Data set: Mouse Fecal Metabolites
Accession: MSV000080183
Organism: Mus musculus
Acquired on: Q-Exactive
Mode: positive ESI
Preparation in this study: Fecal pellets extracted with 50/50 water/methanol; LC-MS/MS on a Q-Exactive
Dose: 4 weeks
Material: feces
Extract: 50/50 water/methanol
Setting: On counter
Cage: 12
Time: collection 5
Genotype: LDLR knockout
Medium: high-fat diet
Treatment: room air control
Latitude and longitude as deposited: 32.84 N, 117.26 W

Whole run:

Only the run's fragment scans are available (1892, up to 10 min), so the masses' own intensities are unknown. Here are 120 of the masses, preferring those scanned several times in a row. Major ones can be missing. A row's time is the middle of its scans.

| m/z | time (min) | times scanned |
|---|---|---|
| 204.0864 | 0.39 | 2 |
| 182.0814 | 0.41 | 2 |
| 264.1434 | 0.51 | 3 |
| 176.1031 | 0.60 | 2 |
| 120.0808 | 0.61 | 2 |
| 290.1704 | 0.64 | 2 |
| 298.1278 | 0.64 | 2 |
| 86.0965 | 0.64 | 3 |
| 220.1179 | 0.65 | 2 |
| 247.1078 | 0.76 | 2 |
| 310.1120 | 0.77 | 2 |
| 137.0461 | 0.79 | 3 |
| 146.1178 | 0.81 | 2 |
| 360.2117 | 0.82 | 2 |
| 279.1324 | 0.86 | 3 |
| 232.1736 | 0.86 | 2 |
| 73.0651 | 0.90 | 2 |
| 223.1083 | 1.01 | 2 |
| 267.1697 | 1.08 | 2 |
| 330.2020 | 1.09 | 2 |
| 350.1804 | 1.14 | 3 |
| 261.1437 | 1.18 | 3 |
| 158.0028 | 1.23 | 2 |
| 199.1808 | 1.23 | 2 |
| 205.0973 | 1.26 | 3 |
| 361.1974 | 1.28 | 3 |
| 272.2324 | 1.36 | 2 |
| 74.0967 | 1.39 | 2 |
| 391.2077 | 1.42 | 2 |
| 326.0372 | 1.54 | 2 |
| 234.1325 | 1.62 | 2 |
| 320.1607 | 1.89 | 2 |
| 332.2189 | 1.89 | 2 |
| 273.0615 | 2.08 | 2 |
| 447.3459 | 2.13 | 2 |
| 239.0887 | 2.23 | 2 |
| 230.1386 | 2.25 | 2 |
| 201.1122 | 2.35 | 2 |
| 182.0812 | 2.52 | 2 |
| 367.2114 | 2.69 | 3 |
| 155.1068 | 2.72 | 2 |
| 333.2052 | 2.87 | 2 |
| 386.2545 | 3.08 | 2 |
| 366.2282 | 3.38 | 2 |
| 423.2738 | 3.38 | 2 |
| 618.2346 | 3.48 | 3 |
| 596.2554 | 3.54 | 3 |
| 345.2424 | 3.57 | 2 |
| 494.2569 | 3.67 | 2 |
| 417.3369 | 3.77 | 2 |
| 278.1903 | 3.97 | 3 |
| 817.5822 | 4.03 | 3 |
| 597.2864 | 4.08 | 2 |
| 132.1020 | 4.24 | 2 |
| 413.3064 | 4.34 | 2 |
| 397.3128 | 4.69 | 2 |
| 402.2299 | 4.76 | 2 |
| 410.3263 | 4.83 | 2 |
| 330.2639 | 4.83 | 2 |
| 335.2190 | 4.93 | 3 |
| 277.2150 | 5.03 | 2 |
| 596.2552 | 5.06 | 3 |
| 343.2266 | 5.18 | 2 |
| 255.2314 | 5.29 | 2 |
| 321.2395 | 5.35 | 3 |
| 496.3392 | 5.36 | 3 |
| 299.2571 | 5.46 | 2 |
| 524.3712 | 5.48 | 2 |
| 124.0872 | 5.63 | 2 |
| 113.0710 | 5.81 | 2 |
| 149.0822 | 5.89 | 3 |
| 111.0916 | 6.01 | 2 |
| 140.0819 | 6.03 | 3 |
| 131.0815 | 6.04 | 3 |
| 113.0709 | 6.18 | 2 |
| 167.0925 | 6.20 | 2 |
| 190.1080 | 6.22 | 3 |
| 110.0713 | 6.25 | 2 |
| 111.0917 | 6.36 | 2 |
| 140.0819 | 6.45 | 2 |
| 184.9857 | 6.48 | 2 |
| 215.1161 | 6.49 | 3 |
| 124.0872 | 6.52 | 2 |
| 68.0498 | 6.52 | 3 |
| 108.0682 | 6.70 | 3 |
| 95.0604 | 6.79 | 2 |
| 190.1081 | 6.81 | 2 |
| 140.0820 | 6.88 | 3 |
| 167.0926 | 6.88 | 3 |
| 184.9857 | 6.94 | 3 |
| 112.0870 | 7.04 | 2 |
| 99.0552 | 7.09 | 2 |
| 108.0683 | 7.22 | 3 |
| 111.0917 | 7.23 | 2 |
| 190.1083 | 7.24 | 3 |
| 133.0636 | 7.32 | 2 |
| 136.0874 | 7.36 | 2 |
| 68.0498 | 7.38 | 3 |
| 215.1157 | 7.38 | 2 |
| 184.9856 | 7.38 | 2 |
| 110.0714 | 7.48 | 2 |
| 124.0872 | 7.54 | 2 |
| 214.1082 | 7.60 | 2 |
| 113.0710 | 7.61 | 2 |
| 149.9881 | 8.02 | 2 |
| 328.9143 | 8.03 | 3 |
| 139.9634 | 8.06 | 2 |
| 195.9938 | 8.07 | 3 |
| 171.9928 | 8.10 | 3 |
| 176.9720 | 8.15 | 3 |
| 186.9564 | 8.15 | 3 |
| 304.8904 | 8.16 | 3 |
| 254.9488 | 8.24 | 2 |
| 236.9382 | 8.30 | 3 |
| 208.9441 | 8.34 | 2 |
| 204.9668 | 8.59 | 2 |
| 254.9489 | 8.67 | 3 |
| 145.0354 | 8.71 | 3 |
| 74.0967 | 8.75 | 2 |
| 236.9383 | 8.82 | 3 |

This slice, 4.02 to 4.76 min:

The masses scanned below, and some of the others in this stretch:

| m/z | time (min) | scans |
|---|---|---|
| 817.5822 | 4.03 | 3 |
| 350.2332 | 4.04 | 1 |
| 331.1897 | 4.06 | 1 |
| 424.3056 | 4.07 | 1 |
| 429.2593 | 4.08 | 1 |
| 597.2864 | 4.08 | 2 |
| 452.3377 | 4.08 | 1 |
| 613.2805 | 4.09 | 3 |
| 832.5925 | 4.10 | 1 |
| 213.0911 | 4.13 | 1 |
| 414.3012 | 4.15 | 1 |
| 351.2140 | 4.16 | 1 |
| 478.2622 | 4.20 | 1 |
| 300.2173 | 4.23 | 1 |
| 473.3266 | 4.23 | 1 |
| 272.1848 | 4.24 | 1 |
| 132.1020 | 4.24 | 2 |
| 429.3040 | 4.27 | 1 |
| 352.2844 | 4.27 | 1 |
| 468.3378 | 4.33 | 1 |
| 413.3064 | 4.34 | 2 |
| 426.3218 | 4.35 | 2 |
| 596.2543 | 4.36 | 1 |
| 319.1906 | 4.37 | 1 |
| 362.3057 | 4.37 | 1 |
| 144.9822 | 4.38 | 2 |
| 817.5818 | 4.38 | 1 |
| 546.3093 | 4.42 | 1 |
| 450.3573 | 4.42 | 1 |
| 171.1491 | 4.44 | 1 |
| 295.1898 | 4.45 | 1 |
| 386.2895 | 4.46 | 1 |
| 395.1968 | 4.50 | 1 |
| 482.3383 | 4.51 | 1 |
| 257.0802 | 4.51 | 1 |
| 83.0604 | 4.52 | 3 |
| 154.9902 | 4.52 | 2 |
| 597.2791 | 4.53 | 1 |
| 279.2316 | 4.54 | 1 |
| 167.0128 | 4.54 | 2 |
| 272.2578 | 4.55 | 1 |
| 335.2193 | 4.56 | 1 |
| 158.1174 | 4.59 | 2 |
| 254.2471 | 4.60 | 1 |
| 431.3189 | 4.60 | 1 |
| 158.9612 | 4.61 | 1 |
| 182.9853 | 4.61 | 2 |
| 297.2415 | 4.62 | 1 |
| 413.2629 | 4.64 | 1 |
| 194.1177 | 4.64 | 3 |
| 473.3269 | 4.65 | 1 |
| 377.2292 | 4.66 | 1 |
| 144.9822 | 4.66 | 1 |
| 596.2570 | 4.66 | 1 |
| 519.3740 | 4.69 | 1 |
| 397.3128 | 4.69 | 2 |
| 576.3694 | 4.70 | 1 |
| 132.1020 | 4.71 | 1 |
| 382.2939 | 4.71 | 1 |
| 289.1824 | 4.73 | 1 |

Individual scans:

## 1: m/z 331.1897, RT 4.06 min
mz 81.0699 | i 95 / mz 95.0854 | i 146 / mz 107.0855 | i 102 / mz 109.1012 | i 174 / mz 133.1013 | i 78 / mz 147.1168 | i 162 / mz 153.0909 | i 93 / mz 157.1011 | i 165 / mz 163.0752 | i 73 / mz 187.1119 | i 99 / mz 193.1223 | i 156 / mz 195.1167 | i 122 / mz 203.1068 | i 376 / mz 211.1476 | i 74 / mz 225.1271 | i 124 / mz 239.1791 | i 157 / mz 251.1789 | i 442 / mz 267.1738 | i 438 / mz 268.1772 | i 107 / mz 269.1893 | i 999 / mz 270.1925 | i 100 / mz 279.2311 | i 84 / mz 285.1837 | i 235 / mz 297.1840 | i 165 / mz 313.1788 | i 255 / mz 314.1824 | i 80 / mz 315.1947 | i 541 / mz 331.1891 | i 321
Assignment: C20H27O4+; most likely C20H26O4 as [M+H]+. No structure assigned. Likely class: Prenol lipids.
Chance of each structure for C20H26O4 [M+H]+: 11% CC(C(=O)O)c1ccc2c(c1)CCC1C(C)(C(=O)O)CCCC21C; 6% 15-Hydroxy-7-oxodehydroabietic acid, CC(C)(O)c1ccc2c(c1)C(=O)CC1C(C)(C(=O)O)CCCC21C; 83% none of these
Annotated peaks: m/z 81.0699 C6H9+; m/z 95.0854 C7H11+; m/z 107.0855 C8H11+; m/z 109.1012 C8H13+; m/z 133.1013 C10H13+; m/z 147.1168 C11H15+; m/z 153.0909 C9H13O2+; m/z 157.1011 C12H13+; m/z 163.0752 C10H11O2+; m/z 187.1119 C13H15O+; m/z 193.1223 C12H17O2+; m/z 195.1167 C15H15+; m/z 203.1068 C13H15O2+; m/z 211.1476 C16H19+; m/z 225.1271 C16H17O+; m/z 239.1791 C18H23+; m/z 251.1789 C19H23+; m/z 267.1738 C19H23O+; m/z 269.1893 C19H25O+; m/z 285.1837 C19H25O2+; m/z 313.1788 C20H25O3+; m/z 331.1891 C20H27O4+ (precursor)

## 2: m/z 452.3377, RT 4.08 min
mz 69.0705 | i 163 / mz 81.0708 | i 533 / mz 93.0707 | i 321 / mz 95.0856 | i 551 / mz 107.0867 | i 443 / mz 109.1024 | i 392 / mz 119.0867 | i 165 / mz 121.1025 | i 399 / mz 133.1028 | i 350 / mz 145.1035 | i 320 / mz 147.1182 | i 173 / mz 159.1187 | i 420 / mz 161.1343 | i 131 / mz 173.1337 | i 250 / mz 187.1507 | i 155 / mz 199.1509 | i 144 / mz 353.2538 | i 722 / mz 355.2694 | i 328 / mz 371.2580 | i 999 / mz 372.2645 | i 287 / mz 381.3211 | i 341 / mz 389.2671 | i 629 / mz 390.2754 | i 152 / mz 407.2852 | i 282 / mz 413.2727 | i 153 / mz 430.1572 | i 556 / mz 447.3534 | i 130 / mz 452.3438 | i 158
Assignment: The ion is C26H46NO5+. Likely class: Steroids and steroid derivatives.
Annotated peaks: m/z 69.0705 C5H9+; m/z 81.0708 C6H9+; m/z 93.0707 C7H9+; m/z 95.0856 C7H11+; m/z 107.0867 C8H11+; m/z 109.1024 C8H13+; m/z 119.0867 C9H11+; m/z 173.1337 C13H17+; m/z 371.2580 C24H35O3+; m/z 389.2671 C24H37O4+

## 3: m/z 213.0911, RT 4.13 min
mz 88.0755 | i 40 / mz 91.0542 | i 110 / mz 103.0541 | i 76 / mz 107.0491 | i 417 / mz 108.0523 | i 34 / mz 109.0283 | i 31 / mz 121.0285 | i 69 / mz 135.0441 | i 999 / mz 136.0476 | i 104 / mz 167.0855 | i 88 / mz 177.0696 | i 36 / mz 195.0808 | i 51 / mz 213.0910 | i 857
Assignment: The ion is C14H13O2+. Likely class: Stilbenes.
Annotated peaks: m/z 91.0542 C7H7+; m/z 103.0541 C8H7+; m/z 107.0491 C7H7O+; m/z 121.0285 C7H5O2+; m/z 135.0441 C8H7O2+; m/z 167.0855 C13H11+; m/z 195.0808 C14H11O+; m/z 213.0910 C14H13O2+ (precursor)

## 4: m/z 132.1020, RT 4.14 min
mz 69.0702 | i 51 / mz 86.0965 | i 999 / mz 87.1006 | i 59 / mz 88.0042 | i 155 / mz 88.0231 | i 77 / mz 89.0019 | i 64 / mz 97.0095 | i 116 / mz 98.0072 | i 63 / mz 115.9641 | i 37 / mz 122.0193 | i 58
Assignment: C6H14NO2+; most likely C6H13NO2 as [M+H]+. No structure assigned. Likely class: Carboxylic acids and derivatives.
Chance of each structure for C6H13NO2 [M+H]+: 13% Leucine, CC(C)CC(N)C(=O)O; 6% Isoleucine, CCC(C)C(N)C(=O)O; 4% Norleucine, CCCCC(N)C(=O)O; 77% none of these
Annotated peaks: m/z 69.0702 C5H9+; m/z 86.0965 C5H12N+

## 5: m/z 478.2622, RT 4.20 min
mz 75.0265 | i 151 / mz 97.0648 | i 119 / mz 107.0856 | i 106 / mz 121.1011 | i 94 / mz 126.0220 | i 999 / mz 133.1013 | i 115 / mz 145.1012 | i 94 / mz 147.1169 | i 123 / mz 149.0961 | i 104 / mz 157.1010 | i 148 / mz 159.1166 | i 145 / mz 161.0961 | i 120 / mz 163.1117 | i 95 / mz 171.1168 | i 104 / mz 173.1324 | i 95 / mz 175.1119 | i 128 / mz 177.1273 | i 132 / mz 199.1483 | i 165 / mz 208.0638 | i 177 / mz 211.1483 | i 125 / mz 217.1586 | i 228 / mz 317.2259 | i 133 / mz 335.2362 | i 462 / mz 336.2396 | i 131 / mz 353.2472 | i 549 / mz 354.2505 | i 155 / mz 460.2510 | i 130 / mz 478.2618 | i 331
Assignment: Level 3: related to the [M+H-2H2O]+ ion of taurohyocholic acid, CC(CCC(=O)NCCS(=O)(=O)O)C1CCC2C3C(O)C(O)C4CC(O)CCC4(C)C3CCC12C, with -H2 (-2.0157 Da). (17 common, 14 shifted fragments) Ion formula C26H40NO5S+. The link is tentative.
Annotated peaks: m/z 107.0856 C8H11+; m/z 121.1011 C9H13+; m/z 126.0220 C2H8NO3S+; m/z 133.1013 C10H13+; m/z 145.1012 C11H13+; m/z 147.1169 C11H15+; m/z 157.1010 C12H13+; m/z 159.1166 C12H15+; m/z 161.0961 C11H13O+; m/z 163.1117 C11H15O+; m/z 171.1168 C13H15+; m/z 173.1324 C13H17+; m/z 175.1119 C12H15O+; m/z 177.1273 C12H17O+; m/z 199.1483 C15H19+; m/z 208.0638 C7H14NO4S+; m/z 211.1483 C16H19+; m/z 317.2259 C24H29+; m/z 335.2362 C24H31O+; m/z 353.2472 C24H33O2+; m/z 460.2510 C26H38NO4S+; m/z 478.2618 C26H40NO5S+ (precursor)

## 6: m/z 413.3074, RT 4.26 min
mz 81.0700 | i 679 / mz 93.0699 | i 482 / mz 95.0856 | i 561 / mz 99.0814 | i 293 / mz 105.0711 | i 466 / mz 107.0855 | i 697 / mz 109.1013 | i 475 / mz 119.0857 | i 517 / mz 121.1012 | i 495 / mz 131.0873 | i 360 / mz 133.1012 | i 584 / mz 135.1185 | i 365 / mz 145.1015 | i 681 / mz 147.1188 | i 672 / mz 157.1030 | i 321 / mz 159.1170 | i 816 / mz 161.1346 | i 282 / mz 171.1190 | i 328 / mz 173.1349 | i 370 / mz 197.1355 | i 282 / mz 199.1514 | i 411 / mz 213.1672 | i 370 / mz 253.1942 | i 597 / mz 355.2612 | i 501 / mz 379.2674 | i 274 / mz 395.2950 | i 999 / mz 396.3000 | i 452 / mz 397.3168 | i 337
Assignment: The ion is C27H41O3+. A better scan would help confirm this.
Chance of each structure for C27H40O3 [M+H]+: 18% Calcipotriol, C=C1C(=CC=C2CCCC3(C)C2CCC3C(C)C=CC(O)C2CC2)CC(O)CC1O; 3% CC1CCC(C(C)C2CCC3C4CCC5CC(=O)C=CC5(C)C4CCC23C)OC1=O; 79% none of these
Annotated peaks: m/z 81.0700 C6H9+; m/z 93.0699 C7H9+; m/z 95.0856 C7H11+; m/z 99.0814 C6H11O+; m/z 105.0711 C8H9+; m/z 107.0855 C8H11+; m/z 109.1013 C8H13+; m/z 119.0857 C9H11+; m/z 121.1012 C9H13+; m/z 133.1012 C10H13+; m/z 145.1015 C11H13+; m/z 159.1170 C12H15+; m/z 253.1942 C19H25+; m/z 355.2612 C24H35O2+; m/z 395.2950 C27H39O2+

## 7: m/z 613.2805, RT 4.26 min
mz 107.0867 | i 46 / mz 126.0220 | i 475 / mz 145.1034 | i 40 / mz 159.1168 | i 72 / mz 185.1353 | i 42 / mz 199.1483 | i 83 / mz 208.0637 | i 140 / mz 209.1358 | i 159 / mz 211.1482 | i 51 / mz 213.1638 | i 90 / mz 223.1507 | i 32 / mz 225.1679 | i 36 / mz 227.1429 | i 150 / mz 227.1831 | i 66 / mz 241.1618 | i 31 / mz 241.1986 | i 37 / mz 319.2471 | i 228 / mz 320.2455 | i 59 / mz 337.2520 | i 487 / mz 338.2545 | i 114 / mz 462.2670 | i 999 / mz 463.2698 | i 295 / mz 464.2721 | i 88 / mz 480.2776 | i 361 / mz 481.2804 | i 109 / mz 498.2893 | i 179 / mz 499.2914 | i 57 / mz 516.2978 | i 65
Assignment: [M+NH4]+ of C26H45NO10S2; a weak lead is 3-Sulfocholyltaurine, CC(CCC(=O)NCCS(=O)(=O)O)C1CCC2C3C(O)CC4CC(OS(=O)(=O)O)CCC4(C)C3CC(O)C12C or something close to it. Likely class: Steroids and steroid derivatives.
Chance of each structure for C26H45NO10S2 [M+NH4]+: 28% 3-Sulfocholyltaurine, CC(CCC(=O)NCCS(=O)(=O)O)C1CCC2C3C(O)CC4CC(OS(=O)(=O)O)CCC4(C)C3CC(O)C12C; 14% CC(CCC(=O)NCCS(=O)(=O)O)C1CCC2C3C(OS(=O)(=O)O)CC4CC(O)CCC4(C)C3CC(O)C12C; 3% CC(CCC(=O)NCCS(=O)(=O)O)C1CCC2C3C(O)CC4CC(O)CCC4(C)C3CC(OS(=O)(=O)O)C12C (in silico); 55% none of these
Annotated peaks: m/z 107.0867 C8H11+; m/z 126.0220 C2H8NO3S+; m/z 159.1168 C12H15+; m/z 185.1353 C11H21S+; m/z 199.1483 C15H19+; m/z 208.0637 C7H14NO4S+; m/z 209.1358 C13H21S+; m/z 211.1482 C16H19+; m/z 213.1638 C16H21+; m/z 227.1429 C16H19O+; m/z 227.1831 C14H27S+; m/z 498.2893 C23H48NO6S2+; m/z 516.2978 C26H46NO7S+

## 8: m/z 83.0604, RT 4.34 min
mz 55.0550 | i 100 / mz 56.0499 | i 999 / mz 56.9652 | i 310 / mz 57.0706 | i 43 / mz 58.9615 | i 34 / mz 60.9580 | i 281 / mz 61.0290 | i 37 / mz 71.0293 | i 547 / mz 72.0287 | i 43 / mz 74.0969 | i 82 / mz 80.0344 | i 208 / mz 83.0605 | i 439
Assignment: The ion is C4H7N2+. A better scan would help confirm this.

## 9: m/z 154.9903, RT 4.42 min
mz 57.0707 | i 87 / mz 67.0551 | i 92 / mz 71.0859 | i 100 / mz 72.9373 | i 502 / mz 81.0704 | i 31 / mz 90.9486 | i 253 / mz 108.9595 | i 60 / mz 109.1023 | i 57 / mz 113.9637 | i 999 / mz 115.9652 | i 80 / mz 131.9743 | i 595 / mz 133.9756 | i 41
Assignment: Likely inorganic or metal-containing ion.

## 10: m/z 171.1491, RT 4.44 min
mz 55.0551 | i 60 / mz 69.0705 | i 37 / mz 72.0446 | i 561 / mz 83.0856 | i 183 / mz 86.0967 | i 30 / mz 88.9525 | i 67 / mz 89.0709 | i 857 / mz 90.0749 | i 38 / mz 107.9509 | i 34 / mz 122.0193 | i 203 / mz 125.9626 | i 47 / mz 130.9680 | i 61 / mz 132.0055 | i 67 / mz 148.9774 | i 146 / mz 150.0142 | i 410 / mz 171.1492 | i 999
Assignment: Tentatively 3-Cyclohexyl-1,1-dimethylurea, CN(C)C(=O)NC1CCCCC1 (C9H18N2O, [M+H]+).
Chance of each structure for C9H18N2O [M+H]+: 62% 3-Cyclohexyl-1,1-dimethylurea, CN(C)C(=O)NC1CCCCC1; 38% none of these
Annotated peaks: m/z 55.0551 C4H7+; m/z 69.0705 C5H9+; m/z 72.0446 C3H6NO+; m/z 83.0856 C6H11+; m/z 89.0709 C3H9N2O+; m/z 171.1492 C9H19N2O+ (precursor)

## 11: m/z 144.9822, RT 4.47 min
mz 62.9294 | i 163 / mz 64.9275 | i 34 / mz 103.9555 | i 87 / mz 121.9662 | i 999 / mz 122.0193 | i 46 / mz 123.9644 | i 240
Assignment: Likely inorganic or metal-containing ion.

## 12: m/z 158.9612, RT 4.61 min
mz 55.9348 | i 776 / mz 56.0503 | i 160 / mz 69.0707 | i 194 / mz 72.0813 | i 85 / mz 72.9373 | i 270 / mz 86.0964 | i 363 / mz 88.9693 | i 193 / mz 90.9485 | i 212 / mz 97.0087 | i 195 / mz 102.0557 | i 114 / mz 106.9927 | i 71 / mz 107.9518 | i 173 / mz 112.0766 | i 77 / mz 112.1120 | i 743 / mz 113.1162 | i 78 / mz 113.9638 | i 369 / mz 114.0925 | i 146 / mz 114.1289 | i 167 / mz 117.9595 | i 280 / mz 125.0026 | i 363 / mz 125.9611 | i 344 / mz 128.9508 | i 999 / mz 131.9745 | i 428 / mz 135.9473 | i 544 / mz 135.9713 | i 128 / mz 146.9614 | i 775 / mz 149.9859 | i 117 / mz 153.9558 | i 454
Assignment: Likely iron adduct ion: FeC3H5NO3+.

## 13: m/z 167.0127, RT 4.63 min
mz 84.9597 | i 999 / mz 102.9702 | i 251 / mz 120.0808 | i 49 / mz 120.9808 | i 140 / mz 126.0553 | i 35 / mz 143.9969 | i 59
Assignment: Likely inorganic or metal-containing ion.

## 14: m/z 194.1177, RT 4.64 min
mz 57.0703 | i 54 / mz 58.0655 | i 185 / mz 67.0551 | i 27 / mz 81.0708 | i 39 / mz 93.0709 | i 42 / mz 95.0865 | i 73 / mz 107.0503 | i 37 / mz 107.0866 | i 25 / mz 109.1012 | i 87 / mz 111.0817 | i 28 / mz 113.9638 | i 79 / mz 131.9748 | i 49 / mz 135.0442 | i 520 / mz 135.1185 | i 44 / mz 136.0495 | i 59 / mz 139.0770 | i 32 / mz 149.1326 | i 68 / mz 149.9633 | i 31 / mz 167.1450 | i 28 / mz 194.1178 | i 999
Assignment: C11H16NO2+; most likely C11H16NO2 as [M]+. No structure assigned.
Chance of each structure for C11H16NO2 [M]+: 46% (4-carboxyphenyl)methyl-trimethylazanium, C[N+](C)(C)Cc1ccc(C(=O)O)cc1; 54% none of these
Annotated peaks: m/z 57.0703 C4H9+; m/z 58.0655 C3H8N+; m/z 67.0551 C5H7+; m/z 81.0708 C6H9+; m/z 93.0709 C7H9+; m/z 95.0865 C7H11+; m/z 107.0503 C7H7O+; m/z 107.0866 C8H11+; m/z 109.1012 C8H13+; m/z 111.0817 C7H11O+; m/z 135.0442 C8H7O2+; m/z 194.1178 C11H16NO2+ (precursor)

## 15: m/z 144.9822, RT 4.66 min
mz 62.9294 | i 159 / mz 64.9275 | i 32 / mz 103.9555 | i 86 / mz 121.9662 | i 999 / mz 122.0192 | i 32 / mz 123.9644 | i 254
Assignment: Likely inorganic or metal-containing ion.

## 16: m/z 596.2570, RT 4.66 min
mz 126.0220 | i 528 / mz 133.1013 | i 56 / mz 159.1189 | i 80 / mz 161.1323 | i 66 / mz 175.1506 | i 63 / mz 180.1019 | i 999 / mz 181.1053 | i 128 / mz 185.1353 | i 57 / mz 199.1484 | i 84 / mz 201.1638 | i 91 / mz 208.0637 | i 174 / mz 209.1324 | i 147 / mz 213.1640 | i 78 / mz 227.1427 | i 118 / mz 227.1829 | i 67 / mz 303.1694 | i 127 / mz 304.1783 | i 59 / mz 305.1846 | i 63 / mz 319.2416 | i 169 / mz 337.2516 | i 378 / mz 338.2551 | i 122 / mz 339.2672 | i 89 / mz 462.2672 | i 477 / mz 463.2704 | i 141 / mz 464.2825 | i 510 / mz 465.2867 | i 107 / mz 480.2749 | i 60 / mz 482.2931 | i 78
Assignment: [M+H]+ of C26H45NO10S2; a weak lead is 3-Sulfocholyltaurine, CC(CCC(=O)NCCS(=O)(=O)O)C1CCC2C3C(O)CC4CC(OS(=O)(=O)O)CCC4(C)C3CC(O)C12C or something close to it. Likely class: Steroids and steroid derivatives.
Chance of each structure for C26H45NO10S2 [M+H]+: 17% 3-Sulfocholyltaurine, CC(CCC(=O)NCCS(=O)(=O)O)C1CCC2C3C(O)CC4CC(OS(=O)(=O)O)CCC4(C)C3CC(O)C12C; 9% CC(CCC(=O)NCCS(=O)(=O)O)C1CCC2C3C(OS(=O)(=O)O)CC4CC(O)CCC4(C)C3CC(O)C12C; 5% CC(CCC(=O)NCCS(=O)(=O)O)C1CCC2C3C(OS(=O)(=O)O)C(O)C4CC(O)CCC4(C)C3CCC12C; 69% none of these
Annotated peaks: m/z 126.0220 C2H8NO3S+; m/z 133.1013 C10H13+; m/z 161.1323 C12H17+; m/z 175.1506 C10H23S+; m/z 180.1019 C10H14NO2+; m/z 185.1353 C11H21S+; m/z 199.1484 C15H19+; m/z 201.1638 C15H21+; m/z 208.0637 C7H14NO4S+; m/z 209.1324 C16H17+; m/z 213.1640 C16H21+; m/z 227.1427 C16H19O+; m/z 227.1829 C14H27S+; m/z 304.1783 C15H30NOS2+; m/z 319.2416 C24H31+; m/z 337.2516 C24H33O+; m/z 339.2672 C24H35O+; m/z 464.2825 C22H42NO9+; m/z 482.2931 C22H44NO10+

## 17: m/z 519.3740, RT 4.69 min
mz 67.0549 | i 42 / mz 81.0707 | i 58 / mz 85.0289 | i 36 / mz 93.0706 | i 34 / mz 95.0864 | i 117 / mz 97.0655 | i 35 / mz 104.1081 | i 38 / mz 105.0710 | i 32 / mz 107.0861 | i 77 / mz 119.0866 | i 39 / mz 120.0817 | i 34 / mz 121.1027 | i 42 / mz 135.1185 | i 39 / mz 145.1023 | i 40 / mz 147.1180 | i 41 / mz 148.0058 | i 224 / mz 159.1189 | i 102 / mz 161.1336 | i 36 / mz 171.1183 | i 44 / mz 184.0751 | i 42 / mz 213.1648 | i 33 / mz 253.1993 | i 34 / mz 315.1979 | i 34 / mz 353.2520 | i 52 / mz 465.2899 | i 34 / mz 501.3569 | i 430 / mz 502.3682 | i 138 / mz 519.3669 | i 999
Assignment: Small ions: 161.1336 C12H17+, 147.1180 C11H15+, 145.1023 C11H13+, 120.0817 C8H10N+, 119.0866 C9H11+, 107.0861 C8H11+, 105.0710 C8H9+, 104.1081 C5H14NO+, 97.0655 C6H9O+, 95.0864 C7H11+, 93.0706 C7H9+, 85.0289 C4H5O2+, 81.0707 C6H9+, 67.0549 C5H7+. Formula: undetermined. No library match.

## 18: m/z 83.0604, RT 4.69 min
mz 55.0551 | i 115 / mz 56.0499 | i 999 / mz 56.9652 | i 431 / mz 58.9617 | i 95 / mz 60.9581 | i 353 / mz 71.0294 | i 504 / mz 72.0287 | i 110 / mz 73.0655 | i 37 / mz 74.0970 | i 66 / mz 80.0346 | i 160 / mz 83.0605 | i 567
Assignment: The ion is C4H7N2+. A better scan would help confirm this.

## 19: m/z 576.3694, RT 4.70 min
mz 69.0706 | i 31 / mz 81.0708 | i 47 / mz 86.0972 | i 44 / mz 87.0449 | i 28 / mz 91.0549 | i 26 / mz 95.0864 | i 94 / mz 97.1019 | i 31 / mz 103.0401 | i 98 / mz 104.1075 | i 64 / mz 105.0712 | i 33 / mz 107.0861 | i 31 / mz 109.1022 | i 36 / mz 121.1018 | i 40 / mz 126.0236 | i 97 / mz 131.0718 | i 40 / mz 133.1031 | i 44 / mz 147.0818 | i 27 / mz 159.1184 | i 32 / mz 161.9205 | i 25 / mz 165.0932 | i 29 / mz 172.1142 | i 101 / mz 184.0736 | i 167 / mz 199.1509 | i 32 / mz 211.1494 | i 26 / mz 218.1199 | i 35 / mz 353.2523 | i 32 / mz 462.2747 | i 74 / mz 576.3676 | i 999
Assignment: Small ions: 121.1018 C9H13+, 109.1022 C8H13+, 107.0861 C8H11+, 105.0712 C8H9+, 104.1075 C5H14NO+, 97.1019 C7H13+, 95.0864 C7H11+, 91.0549 C7H7+, 87.0449 C4H7O2+, 86.0972 C5H12N+, 81.0708 C6H9+, 69.0706 C5H9+. Possible markers: 104.1075 (choline), 91.0549 (benzyl or tropylium). Formula: undetermined. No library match.

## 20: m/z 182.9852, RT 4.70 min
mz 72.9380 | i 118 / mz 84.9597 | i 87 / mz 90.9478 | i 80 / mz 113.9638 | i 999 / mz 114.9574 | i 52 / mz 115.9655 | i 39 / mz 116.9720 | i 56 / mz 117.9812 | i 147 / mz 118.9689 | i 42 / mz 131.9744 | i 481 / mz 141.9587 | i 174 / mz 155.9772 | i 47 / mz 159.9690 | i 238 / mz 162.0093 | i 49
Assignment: Likely inorganic or metal-containing ion.

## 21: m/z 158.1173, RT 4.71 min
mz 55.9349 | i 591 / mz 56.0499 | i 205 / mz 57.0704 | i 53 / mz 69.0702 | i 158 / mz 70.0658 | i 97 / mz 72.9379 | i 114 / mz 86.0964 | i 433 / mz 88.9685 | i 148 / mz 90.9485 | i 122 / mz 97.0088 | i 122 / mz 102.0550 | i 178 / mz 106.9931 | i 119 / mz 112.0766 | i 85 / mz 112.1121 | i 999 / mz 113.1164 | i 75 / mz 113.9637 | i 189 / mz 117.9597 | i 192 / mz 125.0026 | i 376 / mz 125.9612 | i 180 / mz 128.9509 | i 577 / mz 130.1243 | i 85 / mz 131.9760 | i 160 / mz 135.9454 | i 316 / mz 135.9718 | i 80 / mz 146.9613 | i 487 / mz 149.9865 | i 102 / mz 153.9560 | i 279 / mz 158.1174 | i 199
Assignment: C8H16NO2+; most likely C8H15NO2 as [M+H]+. No structure assigned. Some main peaks are unassigned, so the spectrum may be mixed.

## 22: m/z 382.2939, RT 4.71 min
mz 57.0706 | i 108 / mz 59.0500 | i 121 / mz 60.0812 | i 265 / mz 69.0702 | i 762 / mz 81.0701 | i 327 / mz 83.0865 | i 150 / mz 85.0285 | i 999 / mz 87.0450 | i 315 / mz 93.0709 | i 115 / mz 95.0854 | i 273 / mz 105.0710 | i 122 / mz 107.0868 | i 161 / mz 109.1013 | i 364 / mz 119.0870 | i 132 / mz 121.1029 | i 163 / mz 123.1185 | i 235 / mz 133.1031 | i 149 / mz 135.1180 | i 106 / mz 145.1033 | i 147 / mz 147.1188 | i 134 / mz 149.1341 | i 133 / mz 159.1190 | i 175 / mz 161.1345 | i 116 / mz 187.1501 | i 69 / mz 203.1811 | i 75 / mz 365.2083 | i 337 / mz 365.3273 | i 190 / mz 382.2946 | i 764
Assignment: Best ion formula, uncertain: C22H40NO4+.
Annotated peaks: m/z 57.0706 C4H9+; m/z 59.0500 C3H7O+; m/z 60.0812 C3H10N+; m/z 69.0702 C5H9+; m/z 81.0701 C6H9+; m/z 83.0865 C6H11+; m/z 85.0285 C4H5O2+; m/z 87.0450 C4H7O2+; m/z 93.0709 C7H9+; m/z 95.0854 C7H11+; m/z 105.0710 C8H9+; m/z 107.0868 C8H11+; m/z 109.1013 C8H13+; m/z 135.1180 C10H15+; m/z 203.1811 C15H23+; m/z 382.2946 C22H40NO4+ (precursor)

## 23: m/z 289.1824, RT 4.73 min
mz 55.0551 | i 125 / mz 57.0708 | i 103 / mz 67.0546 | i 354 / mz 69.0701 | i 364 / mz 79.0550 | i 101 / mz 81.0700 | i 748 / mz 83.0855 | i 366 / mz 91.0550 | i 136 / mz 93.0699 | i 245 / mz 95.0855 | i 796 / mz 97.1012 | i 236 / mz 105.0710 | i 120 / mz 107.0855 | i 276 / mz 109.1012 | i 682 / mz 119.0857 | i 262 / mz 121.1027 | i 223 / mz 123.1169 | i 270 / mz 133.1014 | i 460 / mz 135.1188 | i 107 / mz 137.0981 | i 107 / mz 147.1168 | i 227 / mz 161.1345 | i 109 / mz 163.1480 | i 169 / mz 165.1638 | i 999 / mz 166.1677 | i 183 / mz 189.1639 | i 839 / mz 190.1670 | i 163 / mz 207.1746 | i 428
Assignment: Small ions: 165.1638 C12H21+, 133.1014 C10H13+, 123.1169 C9H15+, 109.1012 C8H13+, 105.0710 C8H9+, 97.1012 C7H13+, 95.0855 C7H11+, 91.0550 C7H7+, 83.0855 C6H11+, 81.0700 C6H9+, 79.0550 C6H7+, 69.0701 C5H9+, 67.0546 C5H7+, 57.0708 C4H9+, 55.0551 C4H7+. Formula candidates: C15H29O3S+, score 0.28. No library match.

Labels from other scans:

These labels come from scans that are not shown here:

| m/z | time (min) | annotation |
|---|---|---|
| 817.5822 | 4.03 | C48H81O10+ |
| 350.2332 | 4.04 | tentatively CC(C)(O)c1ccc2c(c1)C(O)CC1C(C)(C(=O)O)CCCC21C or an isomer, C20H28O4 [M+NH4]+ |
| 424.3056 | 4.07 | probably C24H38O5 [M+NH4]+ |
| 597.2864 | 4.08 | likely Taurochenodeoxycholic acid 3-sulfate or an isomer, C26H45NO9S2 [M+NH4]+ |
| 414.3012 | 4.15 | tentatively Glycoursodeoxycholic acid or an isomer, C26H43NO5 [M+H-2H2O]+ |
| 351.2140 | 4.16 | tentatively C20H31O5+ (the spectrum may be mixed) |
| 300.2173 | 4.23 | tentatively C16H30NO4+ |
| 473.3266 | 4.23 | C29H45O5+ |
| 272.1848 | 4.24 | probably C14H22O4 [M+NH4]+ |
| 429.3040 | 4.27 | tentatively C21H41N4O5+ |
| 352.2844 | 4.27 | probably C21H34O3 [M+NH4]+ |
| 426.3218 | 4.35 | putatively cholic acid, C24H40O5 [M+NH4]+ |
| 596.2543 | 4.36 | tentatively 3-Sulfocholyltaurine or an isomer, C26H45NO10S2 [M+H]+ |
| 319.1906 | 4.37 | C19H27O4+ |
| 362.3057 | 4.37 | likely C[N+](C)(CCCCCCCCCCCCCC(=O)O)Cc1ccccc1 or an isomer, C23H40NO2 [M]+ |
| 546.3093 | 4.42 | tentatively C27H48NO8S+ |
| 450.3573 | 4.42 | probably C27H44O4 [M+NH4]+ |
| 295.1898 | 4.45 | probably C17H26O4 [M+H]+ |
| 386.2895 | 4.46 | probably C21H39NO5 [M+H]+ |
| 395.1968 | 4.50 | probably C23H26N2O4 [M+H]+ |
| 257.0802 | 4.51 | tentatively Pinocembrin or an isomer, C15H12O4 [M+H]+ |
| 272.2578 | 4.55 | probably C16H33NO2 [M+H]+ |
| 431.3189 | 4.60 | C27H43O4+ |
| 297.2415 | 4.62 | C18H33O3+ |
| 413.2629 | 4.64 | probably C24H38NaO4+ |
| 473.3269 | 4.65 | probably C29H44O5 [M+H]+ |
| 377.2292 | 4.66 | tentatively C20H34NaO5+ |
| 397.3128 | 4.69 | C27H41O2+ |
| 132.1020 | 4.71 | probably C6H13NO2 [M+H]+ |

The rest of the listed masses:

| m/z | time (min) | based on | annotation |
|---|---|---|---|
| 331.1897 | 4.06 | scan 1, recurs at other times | probably C20H26O4 [M+H]+ (perhaps background, or a peak's tail) |
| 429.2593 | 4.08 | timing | probably [M+Na]+ of the molecule that gives 424.3056 (C24H38O5) |
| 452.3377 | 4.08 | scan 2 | C26H46NO5+ |
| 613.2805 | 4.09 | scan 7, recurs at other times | tentatively 3-Sulfocholyltaurine or an isomer, C26H45NO10S2 [M+NH4]+ (perhaps background, or a peak's tail) |
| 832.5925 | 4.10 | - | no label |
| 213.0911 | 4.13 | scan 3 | C14H13O2+ |
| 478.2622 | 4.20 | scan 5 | C26H40NO5S+ |
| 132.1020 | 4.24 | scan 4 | probably C6H13NO2 [M+H]+ |
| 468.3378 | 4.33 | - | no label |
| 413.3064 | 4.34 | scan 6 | probably C27H41O3+ |
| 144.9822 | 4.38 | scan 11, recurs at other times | probably an inorganic or metal-containing ion (perhaps background, or a peak's tail) |
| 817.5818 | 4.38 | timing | probably [2M+H]+ of the molecule that gives 426.3218 (putatively cholic acid) |
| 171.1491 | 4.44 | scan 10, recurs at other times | tentatively 3-Cyclohexyl-1,1-dimethylurea, C9H18N2O [M+H]+ (perhaps background, or a peak's tail) |
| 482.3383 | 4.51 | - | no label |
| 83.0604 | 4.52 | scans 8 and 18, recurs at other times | probably C4H7N2+ (perhaps background, or a peak's tail) |
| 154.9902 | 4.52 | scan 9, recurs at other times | probably an inorganic or metal-containing ion (perhaps background, or a peak's tail) |
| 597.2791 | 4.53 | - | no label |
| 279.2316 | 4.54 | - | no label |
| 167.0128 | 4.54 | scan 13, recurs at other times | probably an inorganic or metal-containing ion (perhaps background, or a peak's tail) |
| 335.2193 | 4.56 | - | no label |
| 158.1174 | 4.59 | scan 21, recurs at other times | probably C8H15NO2 [M+H]+ (the spectrum may be mixed) (perhaps background, or a peak's tail) |
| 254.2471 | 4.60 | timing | probably [M+H-H2O]+ of the molecule that gives 272.2578 (C16H33NO2) |
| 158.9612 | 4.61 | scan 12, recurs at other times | probably an iron adduct ion (perhaps background, or a peak's tail) |
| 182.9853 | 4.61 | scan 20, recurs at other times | probably an inorganic or metal-containing ion (perhaps background, or a peak's tail) |
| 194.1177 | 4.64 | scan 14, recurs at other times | probably C11H16NO2 [M]+ (perhaps background, or a peak's tail) |
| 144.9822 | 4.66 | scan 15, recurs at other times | probably an inorganic or metal-containing ion (perhaps background, or a peak's tail) |
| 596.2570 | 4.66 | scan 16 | tentatively 3-Sulfocholyltaurine or an isomer, C26H45NO10S2 [M+H]+ |
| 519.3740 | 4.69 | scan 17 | no label |
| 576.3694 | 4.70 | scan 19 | no label |
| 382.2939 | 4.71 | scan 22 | tentatively C22H40NO4+ |
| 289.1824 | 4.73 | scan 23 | no label |

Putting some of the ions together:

- At 4.07 min, 2 masses probably come from one molecule, C24H38O5: 424.3056 [M+NH4]+ and 429.2593 [M+Na]+.
- At 4.35 min, 2 masses probably come from one molecule, putatively cholic acid (C24H40O5): 426.3218 [M+NH4]+ and 817.5818 [2M+H]+.
- At 4.55 min, 2 masses probably come from one molecule, C16H33NO2: 272.2578 [M+H]+ and 254.2471 [M+H-H2O]+.